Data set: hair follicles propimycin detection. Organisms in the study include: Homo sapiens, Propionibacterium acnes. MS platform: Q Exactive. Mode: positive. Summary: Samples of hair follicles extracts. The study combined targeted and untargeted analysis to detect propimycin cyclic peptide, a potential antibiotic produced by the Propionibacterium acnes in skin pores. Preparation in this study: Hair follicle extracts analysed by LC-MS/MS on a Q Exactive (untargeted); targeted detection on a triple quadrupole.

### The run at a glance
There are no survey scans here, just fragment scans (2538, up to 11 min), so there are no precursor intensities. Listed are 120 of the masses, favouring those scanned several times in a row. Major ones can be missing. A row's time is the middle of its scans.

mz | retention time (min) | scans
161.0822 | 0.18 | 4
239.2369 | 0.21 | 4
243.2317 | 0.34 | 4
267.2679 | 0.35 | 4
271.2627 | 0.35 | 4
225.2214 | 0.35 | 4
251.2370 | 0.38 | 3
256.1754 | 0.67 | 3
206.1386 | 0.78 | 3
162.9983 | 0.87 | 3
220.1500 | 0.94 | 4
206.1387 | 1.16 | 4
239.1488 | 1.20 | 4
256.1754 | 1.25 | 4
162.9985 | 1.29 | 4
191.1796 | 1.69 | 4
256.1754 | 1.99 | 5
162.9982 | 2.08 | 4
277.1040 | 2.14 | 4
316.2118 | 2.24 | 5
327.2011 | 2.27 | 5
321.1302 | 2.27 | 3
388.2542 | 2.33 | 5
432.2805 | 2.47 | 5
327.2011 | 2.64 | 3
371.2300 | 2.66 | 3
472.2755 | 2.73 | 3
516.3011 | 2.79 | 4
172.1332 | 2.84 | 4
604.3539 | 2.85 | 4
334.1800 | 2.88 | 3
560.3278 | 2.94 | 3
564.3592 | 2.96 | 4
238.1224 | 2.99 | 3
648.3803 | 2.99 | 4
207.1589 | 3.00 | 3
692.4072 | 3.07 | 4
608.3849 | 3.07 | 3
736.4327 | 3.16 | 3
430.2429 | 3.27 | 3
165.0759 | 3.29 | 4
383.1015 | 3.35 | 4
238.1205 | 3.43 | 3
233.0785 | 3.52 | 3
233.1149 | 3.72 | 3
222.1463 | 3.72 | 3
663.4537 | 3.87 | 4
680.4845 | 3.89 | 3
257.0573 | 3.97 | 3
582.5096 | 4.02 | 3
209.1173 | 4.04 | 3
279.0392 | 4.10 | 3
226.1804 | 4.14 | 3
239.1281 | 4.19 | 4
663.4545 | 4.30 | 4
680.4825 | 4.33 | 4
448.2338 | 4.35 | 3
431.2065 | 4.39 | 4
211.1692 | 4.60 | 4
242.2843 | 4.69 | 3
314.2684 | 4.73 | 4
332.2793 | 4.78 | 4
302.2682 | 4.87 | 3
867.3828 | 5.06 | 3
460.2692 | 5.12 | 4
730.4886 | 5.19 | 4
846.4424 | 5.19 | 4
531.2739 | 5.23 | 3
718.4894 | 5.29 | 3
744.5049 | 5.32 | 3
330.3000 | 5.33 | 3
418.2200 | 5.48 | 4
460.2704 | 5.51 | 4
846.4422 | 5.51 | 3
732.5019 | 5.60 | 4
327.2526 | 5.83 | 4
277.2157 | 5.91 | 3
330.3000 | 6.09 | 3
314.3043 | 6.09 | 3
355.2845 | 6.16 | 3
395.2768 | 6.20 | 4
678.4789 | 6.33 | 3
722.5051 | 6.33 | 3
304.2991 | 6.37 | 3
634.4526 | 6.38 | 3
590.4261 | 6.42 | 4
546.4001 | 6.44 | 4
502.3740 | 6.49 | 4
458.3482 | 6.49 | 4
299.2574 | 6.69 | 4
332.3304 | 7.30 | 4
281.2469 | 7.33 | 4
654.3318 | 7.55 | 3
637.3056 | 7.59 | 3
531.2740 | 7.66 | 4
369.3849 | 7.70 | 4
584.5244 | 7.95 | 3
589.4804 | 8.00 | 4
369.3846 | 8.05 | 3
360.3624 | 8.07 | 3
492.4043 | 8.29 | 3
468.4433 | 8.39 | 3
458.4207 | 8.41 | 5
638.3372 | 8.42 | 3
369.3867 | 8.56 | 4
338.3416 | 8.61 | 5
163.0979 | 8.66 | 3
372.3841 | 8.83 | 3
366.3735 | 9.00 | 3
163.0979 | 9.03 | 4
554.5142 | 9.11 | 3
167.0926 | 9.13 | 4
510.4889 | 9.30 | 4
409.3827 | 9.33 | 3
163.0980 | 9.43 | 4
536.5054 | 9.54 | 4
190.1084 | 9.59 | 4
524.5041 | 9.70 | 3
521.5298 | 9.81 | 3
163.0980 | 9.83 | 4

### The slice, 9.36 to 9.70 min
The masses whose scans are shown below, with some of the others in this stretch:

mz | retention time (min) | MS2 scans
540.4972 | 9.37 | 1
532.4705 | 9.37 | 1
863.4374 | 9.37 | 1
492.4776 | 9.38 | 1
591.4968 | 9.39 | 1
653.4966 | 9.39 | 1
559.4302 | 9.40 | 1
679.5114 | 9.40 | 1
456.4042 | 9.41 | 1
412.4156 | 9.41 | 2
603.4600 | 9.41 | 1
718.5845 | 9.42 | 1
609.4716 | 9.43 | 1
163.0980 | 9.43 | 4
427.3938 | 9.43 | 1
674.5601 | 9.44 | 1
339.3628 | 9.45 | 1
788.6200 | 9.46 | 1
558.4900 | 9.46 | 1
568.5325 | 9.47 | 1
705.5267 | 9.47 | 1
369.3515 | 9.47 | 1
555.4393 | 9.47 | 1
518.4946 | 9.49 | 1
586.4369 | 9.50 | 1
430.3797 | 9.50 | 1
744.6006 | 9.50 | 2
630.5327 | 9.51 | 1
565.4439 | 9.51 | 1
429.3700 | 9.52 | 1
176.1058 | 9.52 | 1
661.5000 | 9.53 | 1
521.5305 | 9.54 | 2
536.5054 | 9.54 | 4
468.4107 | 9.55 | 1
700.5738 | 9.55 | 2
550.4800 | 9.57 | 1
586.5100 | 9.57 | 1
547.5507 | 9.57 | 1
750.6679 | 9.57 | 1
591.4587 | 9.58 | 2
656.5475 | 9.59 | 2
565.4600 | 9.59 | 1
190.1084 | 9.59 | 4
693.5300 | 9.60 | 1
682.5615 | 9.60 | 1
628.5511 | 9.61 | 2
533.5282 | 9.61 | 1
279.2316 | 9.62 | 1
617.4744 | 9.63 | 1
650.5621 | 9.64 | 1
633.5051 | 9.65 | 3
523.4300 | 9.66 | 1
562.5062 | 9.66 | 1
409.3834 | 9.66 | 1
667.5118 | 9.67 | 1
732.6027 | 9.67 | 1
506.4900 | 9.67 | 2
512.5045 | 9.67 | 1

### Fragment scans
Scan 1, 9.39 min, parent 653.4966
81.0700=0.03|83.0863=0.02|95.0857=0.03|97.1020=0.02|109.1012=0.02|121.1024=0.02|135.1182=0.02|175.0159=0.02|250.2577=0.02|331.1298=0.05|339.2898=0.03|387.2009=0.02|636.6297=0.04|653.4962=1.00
Tentative composition C38H69O8+.

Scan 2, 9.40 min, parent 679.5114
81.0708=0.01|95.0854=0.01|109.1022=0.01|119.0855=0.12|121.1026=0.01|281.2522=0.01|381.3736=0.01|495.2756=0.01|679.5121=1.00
Fragments with one fitting formula: 119.0855 C9H11+, 95.0854 C7H11+, 81.0708 C6H9+.

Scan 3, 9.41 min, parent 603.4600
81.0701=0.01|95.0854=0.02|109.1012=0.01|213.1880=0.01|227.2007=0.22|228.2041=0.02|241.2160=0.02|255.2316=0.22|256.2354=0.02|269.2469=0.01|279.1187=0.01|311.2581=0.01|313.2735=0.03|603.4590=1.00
Tentative composition C35H64NaO6+.
Annotated peaks: 603.4590: C35H64NaO6+ precursor; 313.2735: C19H37O3+; 311.2581: C19H35O3+; 279.1187: C13H20NaO5+; 269.2469: C17H33O2+; 255.2316: C16H31O2+; 241.2160: C15H29O2+; 227.2007: C14H27O2+; 109.1012: C8H13+; 95.0854: C7H11+; 81.0701: C6H9+

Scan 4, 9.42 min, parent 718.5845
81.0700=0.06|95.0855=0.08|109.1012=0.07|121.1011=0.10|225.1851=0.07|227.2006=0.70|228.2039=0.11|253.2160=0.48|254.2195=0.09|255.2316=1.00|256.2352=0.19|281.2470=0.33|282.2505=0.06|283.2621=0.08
Fragments with one fitting formula: 109.1012 C8H13+, 95.0855 C7H11+, 81.0700 C6H9+. Ranked ion formulas (unconfirmed): C40H80NO9+, score 0.36; C39H81N3O6P+, score 0.17.

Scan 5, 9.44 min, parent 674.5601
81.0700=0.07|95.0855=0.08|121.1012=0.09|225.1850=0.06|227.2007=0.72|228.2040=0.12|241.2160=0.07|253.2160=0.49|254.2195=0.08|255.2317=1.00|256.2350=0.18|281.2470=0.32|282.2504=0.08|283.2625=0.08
Fragments with one fitting formula: 95.0855 C7H11+, 81.0700 C6H9+.

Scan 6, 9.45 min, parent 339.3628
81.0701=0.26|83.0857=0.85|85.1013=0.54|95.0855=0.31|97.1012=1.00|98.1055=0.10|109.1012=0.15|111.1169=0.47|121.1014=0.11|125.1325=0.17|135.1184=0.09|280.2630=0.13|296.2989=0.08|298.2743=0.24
Ion C23H47O+, likely [M+H]+ of C23H46O; structure open.
Annotated peaks: 125.1325: C9H17+; 111.1169: C8H15+; 109.1012: C8H13+; 97.1012: C7H13+; 95.0855: C7H11+; 85.1013: C6H13+; 83.0857: C6H11+; 81.0701: C6H9+

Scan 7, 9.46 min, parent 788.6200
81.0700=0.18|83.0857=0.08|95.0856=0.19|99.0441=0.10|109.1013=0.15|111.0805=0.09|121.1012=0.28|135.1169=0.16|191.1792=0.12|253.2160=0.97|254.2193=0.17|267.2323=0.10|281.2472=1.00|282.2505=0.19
Fragments with one fitting formula: 111.0805 C7H11O+, 109.1013 C8H13+, 95.0856 C7H11+, 83.0857 C6H11+, 81.0700 C6H9+.

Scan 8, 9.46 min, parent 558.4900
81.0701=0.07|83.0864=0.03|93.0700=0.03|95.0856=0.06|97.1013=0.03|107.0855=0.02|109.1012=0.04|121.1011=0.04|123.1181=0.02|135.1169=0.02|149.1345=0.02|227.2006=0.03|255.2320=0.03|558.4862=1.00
Fragments with one fitting formula: 109.1012 C8H13+, 107.0855 C8H11+, 97.1013 C7H13+, 95.0856 C7H11+, 93.0700 C7H9+, 83.0864 C6H11+, 81.0701 C6H9+. Ranked ion formulas (unconfirmed): C36H64NO3+, score 0.18.

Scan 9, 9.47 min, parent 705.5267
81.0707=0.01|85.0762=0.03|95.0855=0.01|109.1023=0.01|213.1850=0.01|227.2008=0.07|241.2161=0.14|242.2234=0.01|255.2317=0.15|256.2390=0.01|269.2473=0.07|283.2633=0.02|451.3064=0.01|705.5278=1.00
Fragments with one fitting formula: 95.0855 C7H11+, 85.0762 C4H9N2+, 81.0707 C6H9+. Ranked ion formulas (unconfirmed): C37H73N2O10+, score 0.27; C42H73O8+, score 0.16.

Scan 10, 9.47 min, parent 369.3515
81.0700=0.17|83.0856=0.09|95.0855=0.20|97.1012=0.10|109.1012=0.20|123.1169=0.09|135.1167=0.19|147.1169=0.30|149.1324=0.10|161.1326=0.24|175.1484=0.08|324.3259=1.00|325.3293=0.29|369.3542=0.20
Composition C27H45+; not identified further.
Annotated peaks: 369.3542: C27H45+ precursor; 175.1484: C13H19+; 161.1326: C12H17+; 149.1324: C11H17+; 147.1169: C11H15+; 109.1012: C8H13+; 97.1012: C7H13+; 95.0855: C7H11+; 83.0856: C6H11+; 81.0700: C6H9+

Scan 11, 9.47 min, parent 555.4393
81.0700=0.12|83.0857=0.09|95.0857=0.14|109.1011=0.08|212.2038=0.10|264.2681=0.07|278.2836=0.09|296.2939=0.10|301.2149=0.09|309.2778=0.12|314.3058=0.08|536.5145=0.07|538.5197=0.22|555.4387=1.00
Tentative composition C34H60NaO4+. This ion alone may not settle the call.

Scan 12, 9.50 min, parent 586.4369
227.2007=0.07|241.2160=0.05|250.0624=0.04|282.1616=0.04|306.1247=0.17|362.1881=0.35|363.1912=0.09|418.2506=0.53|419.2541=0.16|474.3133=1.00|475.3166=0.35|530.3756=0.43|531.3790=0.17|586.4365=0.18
Ion C36H61NO3P+, likely [M+H]+ of C36H60NO3P; structure open. Likely class: Benzene and substituted derivatives.
Chance of each structure for C36H60NO3P [M+H]+: 0.11 CCCCN(CCCC)P(=O)(Oc1ccc(C(C)(C)C)cc1C(C)(C)C)Oc1ccc(C(C)(C)C)cc1C(C)(C)C (in silico); 0.03 CC(C)(C)c1cc(C(C)(C)C)c(OP(N)(=O)Oc2c(C(C)(C)C)cc(C(C)(C)C)cc2C(C)(C)C)c(C(C)(C)C)c1 (in silico); 0.86 something else
Annotated peaks: 586.4365: C36H61NO3P+ precursor; 530.3756: C32H53NO3P+ loss of C4H8; 474.3133: C28H45NO3P+; 418.2506: C24H37NO3P+; 362.1881: C20H29NO3P+; 306.1247: C16H21NO3P+

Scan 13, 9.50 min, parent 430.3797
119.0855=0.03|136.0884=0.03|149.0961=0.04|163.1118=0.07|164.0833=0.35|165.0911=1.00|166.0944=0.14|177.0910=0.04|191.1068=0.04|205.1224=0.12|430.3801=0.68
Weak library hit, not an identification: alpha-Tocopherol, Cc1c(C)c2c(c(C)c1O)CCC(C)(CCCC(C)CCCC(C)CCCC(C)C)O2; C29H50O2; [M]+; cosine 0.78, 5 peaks.

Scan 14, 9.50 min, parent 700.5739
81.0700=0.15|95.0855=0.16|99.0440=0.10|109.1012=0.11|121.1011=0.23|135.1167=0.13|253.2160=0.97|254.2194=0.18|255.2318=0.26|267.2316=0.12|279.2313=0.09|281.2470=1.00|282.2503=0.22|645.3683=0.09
Ranked ion formulas (unconfirmed): C40H78NO8+, score 0.56. The first would be C40H77NO8 as [M+H]+. Under C40H78NO8+: fragment formulas: 281.2470 C18H33O2+, 279.2313 C18H31O2+, 267.2316 C17H31O2+, 255.2318 C16H31O2+, 253.2160 C16H29O2+, 109.1012 C8H13+, 99.0440 C5H7O2+, 95.0855 C7H11+, 81.0700 C6H9+.

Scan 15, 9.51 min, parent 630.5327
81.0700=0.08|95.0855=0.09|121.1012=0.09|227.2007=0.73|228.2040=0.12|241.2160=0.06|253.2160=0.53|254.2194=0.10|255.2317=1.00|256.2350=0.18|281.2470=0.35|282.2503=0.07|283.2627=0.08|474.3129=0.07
Fragments with one fitting formula: 95.0855 C7H11+, 81.0700 C6H9+. Ranked ion formulas (unconfirmed): C36H72NO7+, score 0.21.

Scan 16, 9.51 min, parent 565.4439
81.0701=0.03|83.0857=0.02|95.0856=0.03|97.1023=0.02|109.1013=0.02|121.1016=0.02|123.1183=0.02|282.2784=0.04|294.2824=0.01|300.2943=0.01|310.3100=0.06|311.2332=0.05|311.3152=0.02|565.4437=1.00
Fragments with one fitting formula: 109.1013 C8H13+, 95.0856 C7H11+, 83.0857 C6H11+, 81.0701 C6H9+.

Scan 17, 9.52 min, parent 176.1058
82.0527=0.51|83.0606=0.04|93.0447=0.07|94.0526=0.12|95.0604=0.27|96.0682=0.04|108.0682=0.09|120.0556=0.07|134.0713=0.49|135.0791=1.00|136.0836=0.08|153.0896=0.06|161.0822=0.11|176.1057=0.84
No annotation.

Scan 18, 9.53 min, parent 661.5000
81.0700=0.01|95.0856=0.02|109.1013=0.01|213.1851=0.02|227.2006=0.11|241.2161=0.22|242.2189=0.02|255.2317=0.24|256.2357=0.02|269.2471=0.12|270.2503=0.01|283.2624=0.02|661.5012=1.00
Fragments with one fitting formula: 109.1013 C8H13+, 95.0856 C7H11+, 81.0700 C6H9+. Ranked ion formulas (unconfirmed): C35H69N2O9+, score 0.49; C40H69O7+, score 0.21; C47H65O2+, score 0.16.

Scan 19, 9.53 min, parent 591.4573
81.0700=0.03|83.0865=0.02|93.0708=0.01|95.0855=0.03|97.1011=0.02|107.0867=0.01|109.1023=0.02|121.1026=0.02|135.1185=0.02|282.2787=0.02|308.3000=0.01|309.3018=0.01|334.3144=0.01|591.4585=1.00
Tentative composition C34H64NaO6+. This scan alone may not settle the call.

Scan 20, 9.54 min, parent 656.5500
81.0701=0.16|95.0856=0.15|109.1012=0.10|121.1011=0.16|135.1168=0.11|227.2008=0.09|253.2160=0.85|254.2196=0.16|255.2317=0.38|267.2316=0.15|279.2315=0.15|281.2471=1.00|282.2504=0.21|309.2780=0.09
Fragments with one fitting formula: 109.1012 C8H13+, 95.0856 C7H11+, 81.0701 C6H9+.

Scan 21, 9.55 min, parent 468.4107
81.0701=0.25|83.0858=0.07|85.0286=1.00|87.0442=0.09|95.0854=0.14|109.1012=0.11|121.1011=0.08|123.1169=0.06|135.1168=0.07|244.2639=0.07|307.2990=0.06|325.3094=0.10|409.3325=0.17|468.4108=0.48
Fragments with one fitting formula: 109.1012 C8H13+, 95.0854 C7H11+, 87.0442 C4H7O2+, 85.0286 C4H5O2+, 83.0858 C6H11+, 81.0701 C6H9+.

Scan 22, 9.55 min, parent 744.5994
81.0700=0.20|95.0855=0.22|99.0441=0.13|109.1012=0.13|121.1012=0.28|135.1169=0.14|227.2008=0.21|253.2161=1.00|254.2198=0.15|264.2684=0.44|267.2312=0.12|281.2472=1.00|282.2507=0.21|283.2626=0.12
Ranked ion formulas (unconfirmed): C42H82NO9+, score 0.71. The first would be C42H81NO9 as [M+H]+. Under C42H82NO9+: assigned product ions: 283.2626 C18H35O2+, 281.2472 C18H33O2+, 267.2312 C17H31O2+, 264.2684 C18H34N+, 253.2161 C16H29O2+, 227.2008 C14H27O2+, 109.1012 C8H13+, 99.0441 C5H7O2+, 95.0855 C7H11+, 81.0700 C6H9+.

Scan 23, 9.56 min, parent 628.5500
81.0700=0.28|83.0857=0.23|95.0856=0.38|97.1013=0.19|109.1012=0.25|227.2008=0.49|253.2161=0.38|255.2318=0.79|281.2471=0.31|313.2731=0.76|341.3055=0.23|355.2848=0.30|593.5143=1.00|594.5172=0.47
Tentative composition C37H74NO6+.
Annotated peaks: 593.5143: C37H69O5+ loss of H2O + NH3; 355.2848: C21H39O4+; 341.3055: C21H41O3+; 313.2731: C19H37O3+; 281.2471: C18H33O2+; 255.2318: C16H31O2+; 253.2161: C16H29O2+; 227.2008: C14H27O2+; 109.1012: C8H13+; 97.1013: C7H13+; 95.0856: C7H11+; 83.0857: C6H11+; 81.0700: C6H9+

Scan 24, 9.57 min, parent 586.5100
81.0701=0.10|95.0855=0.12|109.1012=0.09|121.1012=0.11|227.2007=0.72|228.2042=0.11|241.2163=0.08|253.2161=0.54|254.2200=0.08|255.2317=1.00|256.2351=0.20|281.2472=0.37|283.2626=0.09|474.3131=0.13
Fragments with one fitting formula: 109.1012 C8H13+, 95.0855 C7H11+, 81.0701 C6H9+.

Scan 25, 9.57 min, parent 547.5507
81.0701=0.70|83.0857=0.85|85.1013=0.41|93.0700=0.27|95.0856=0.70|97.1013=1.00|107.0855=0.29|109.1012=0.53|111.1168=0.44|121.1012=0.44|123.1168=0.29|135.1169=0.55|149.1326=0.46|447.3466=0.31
Fragments with one fitting formula: 149.1326 C11H17+, 111.1168 C8H15+, 109.1012 C8H13+, 107.0855 C8H11+, 97.1013 C7H13+, 95.0856 C7H11+, 93.0700 C7H9+, 85.1013 C6H13+, 83.0857 C6H11+, 81.0701 C6H9+.

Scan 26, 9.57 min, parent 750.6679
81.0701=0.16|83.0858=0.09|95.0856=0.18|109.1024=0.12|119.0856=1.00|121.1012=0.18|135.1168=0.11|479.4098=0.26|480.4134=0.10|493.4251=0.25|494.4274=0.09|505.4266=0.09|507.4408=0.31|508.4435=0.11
Fragments with one fitting formula: 119.0856 C9H11+, 95.0856 C7H11+, 83.0858 C6H11+, 81.0701 C6H9+.

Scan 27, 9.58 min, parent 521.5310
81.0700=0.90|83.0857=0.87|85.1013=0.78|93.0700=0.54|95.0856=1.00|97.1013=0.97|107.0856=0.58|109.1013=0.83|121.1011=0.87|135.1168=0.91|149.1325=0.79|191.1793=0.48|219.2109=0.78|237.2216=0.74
Fragments with one fitting formula: 149.1325 C11H17+, 109.1013 C8H13+, 107.0856 C8H11+, 97.1013 C7H13+, 95.0856 C7H11+, 93.0700 C7H9+, 85.1013 C6H13+, 83.0857 C6H11+, 81.0700 C6H9+. Ranked ion formulas (unconfirmed): C35H69O2+, score 0.49.

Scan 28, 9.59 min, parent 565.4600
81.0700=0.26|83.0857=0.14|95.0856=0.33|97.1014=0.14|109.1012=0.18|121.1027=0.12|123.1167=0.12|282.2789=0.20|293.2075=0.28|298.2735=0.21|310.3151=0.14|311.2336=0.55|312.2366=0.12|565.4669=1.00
Fragments with one fitting formula: 109.1012 C8H13+, 97.1014 C7H13+, 95.0856 C7H11+, 83.0857 C6H11+, 81.0700 C6H9+.

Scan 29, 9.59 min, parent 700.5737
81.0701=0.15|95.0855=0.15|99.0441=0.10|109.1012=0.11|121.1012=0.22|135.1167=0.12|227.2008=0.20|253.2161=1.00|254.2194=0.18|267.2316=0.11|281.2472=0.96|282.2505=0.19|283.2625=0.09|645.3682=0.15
Ranked ion formulas (unconfirmed): C40H78NO8+, score 0.56. The first would be C40H77NO8 as [M+H]+. Under C40H78NO8+: fragments: 283.2625 C18H35O2+, 281.2472 C18H33O2+, 267.2316 C17H31O2+, 253.2161 C16H29O2+, 227.2008 C14H27O2+, 109.1012 C8H13+, 99.0441 C5H7O2+, 95.0855 C7H11+, 81.0701 C6H9+.

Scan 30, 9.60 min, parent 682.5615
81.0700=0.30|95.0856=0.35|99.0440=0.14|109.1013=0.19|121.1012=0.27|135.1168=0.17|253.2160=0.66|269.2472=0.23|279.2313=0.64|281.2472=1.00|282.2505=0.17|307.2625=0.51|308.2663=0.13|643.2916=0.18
Ranked ion formulas (unconfirmed): C40H76NO7+, score 0.71. The first would be C40H75NO7 as [M+H]+. Under C40H76NO7+: peaks explained: 307.2625 C20H35O2+, 281.2472 C18H33O2+, 279.2313 C18H31O2+, 269.2472 C17H33O2+, 253.2160 C16H29O2+, 109.1013 C8H13+, 99.0440 C5H7O2+, 95.0856 C7H11+, 81.0700 C6H9+.

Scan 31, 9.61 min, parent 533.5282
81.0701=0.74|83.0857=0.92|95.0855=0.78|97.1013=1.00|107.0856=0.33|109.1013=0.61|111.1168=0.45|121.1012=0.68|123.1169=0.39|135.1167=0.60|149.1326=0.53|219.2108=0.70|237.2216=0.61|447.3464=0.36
Ion C36H69O2+, likely [M+H]+ of C36H68O2; structure open. Likely class: Fatty Acyls.
Chance of each structure for C36H68O2 [M+H]+: 0.44 [(Z)-icos-8-enyl] (Z)-hexadec-6-enoate, CCCCCCCCCC=CCCCCC(=O)OCCCCCCCC=CCCCCCCCCCCC; 0.56 something else
Annotated peaks: 237.2216: C16H29O+; 219.2108: C16H27+; 149.1326: C11H17+; 111.1168: C8H15+; 109.1013: C8H13+; 107.0856: C8H11+; 97.1013: C7H13+; 95.0855: C7H11+; 83.0857: C6H11+; 81.0701: C6H9+

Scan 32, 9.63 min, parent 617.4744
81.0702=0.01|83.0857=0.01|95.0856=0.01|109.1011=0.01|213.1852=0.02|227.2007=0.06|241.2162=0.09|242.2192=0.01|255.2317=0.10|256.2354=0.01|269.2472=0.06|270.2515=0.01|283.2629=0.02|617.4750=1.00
Fragments with one fitting formula: 109.1011 C8H13+, 95.0856 C7H11+, 83.0857 C6H11+, 81.0702 C6H9+. Ranked ion formulas (unconfirmed): C38H65O6+, score 0.25.

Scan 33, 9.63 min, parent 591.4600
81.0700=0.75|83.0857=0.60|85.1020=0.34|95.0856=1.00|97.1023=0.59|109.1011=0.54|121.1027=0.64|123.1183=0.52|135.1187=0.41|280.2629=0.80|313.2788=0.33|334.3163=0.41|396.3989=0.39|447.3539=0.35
Tentative composition C34H64NaO6+. This scan alone may not settle the call.

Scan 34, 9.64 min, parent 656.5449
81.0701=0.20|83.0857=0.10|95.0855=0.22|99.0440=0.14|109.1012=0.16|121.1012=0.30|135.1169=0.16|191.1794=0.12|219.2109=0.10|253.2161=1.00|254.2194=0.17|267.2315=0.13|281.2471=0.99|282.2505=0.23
Ranked ion formulas (unconfirmed): C38H74NO7+, score 0.73. The first would be C38H73NO7 as [M+H]+. Under C38H74NO7+: assigned ions: 281.2471 C18H33O2+, 267.2315 C17H31O2+, 253.2161 C16H29O2+, 219.2109 C16H27+, 191.1794 C14H23+, 109.1012 C8H13+, 99.0440 C5H7O2+, 95.0855 C7H11+, 83.0857 C6H11+, 81.0701 C6H9+.

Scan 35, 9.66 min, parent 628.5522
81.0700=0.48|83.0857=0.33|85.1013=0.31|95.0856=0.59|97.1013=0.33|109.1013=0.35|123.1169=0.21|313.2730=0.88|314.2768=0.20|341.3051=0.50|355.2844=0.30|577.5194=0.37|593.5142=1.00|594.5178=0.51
Tentative composition C37H74NO6+.
Annotated peaks: 593.5142: C37H69O5+ loss of H2O + NH3; 355.2844: C21H39O4+; 341.3051: C21H41O3+; 313.2730: C19H37O3+; 109.1013: C8H13+; 97.1013: C7H13+; 95.0856: C7H11+; 85.1013: C6H13+; 83.0857: C6H11+; 81.0700: C6H9+

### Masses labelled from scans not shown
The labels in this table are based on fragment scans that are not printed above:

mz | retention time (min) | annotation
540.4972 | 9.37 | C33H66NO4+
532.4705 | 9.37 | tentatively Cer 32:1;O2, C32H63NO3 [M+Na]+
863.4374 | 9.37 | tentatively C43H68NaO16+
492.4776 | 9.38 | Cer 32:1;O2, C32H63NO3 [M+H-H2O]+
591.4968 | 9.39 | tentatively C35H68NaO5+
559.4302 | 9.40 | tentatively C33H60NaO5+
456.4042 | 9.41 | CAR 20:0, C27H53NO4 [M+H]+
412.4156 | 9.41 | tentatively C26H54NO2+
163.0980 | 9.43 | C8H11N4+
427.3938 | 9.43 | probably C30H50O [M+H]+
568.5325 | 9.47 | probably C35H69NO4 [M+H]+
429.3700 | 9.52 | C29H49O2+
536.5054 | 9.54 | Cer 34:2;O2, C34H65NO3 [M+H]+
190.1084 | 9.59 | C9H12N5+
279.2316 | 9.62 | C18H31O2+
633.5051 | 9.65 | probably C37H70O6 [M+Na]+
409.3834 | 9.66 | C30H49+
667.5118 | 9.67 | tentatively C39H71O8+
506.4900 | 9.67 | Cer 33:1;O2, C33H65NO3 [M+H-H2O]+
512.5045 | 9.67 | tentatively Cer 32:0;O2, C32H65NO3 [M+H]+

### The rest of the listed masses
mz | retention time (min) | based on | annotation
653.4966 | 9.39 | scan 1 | tentatively C38H69O8+
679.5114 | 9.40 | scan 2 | unlabelled
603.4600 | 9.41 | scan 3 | tentatively C35H64NaO6+
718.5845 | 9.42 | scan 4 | unlabelled
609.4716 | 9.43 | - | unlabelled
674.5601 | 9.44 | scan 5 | unlabelled
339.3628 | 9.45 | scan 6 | probably C23H46O [M+H]+
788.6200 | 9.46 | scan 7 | unlabelled
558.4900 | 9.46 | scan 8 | unlabelled
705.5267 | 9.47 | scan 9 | unlabelled
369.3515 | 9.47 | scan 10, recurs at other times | C27H45+ (perhaps background, or a peak's tail)
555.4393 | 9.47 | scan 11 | tentatively C34H60NaO4+
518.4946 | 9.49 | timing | probably [M+H-H2O]+ of the molecule that gives 536.5054 (Cer 34:2;O2)
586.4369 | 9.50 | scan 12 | probably C36H60NO3P [M+H]+
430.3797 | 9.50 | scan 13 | unlabelled
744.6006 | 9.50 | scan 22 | unlabelled
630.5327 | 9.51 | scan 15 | unlabelled
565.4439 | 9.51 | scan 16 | unlabelled
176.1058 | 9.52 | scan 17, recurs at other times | unlabelled (perhaps background, or a peak's tail)
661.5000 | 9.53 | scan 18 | unlabelled
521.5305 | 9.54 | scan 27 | unlabelled
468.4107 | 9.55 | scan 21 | unlabelled
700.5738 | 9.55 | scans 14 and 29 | unlabelled
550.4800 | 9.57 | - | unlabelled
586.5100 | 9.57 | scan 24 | unlabelled
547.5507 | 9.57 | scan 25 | unlabelled
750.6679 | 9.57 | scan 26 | unlabelled
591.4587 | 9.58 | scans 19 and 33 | tentatively C34H64NaO6+
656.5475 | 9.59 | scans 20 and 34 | unlabelled
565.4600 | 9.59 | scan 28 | unlabelled
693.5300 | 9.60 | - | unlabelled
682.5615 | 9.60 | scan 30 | unlabelled
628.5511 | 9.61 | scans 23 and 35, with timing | probably [M+NH4]+ of the molecule that gives 633.5051 (C37H70O6)
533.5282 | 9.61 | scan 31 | probably C36H68O2 [M+H]+
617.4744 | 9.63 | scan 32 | unlabelled
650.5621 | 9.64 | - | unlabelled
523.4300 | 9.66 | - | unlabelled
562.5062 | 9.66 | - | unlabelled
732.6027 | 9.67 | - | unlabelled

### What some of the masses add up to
- At 9.54 min, 2 masses probably come from one molecule, Cer 34:2;O2 (C34H65NO3): 536.5054 [M+H]+ and 518.4946 [M+H-H2O]+.
- At 9.65 min, 2 masses probably come from one molecule, C37H70O6: 633.5051 [M+Na]+ and 628.5511 [M+NH4]+.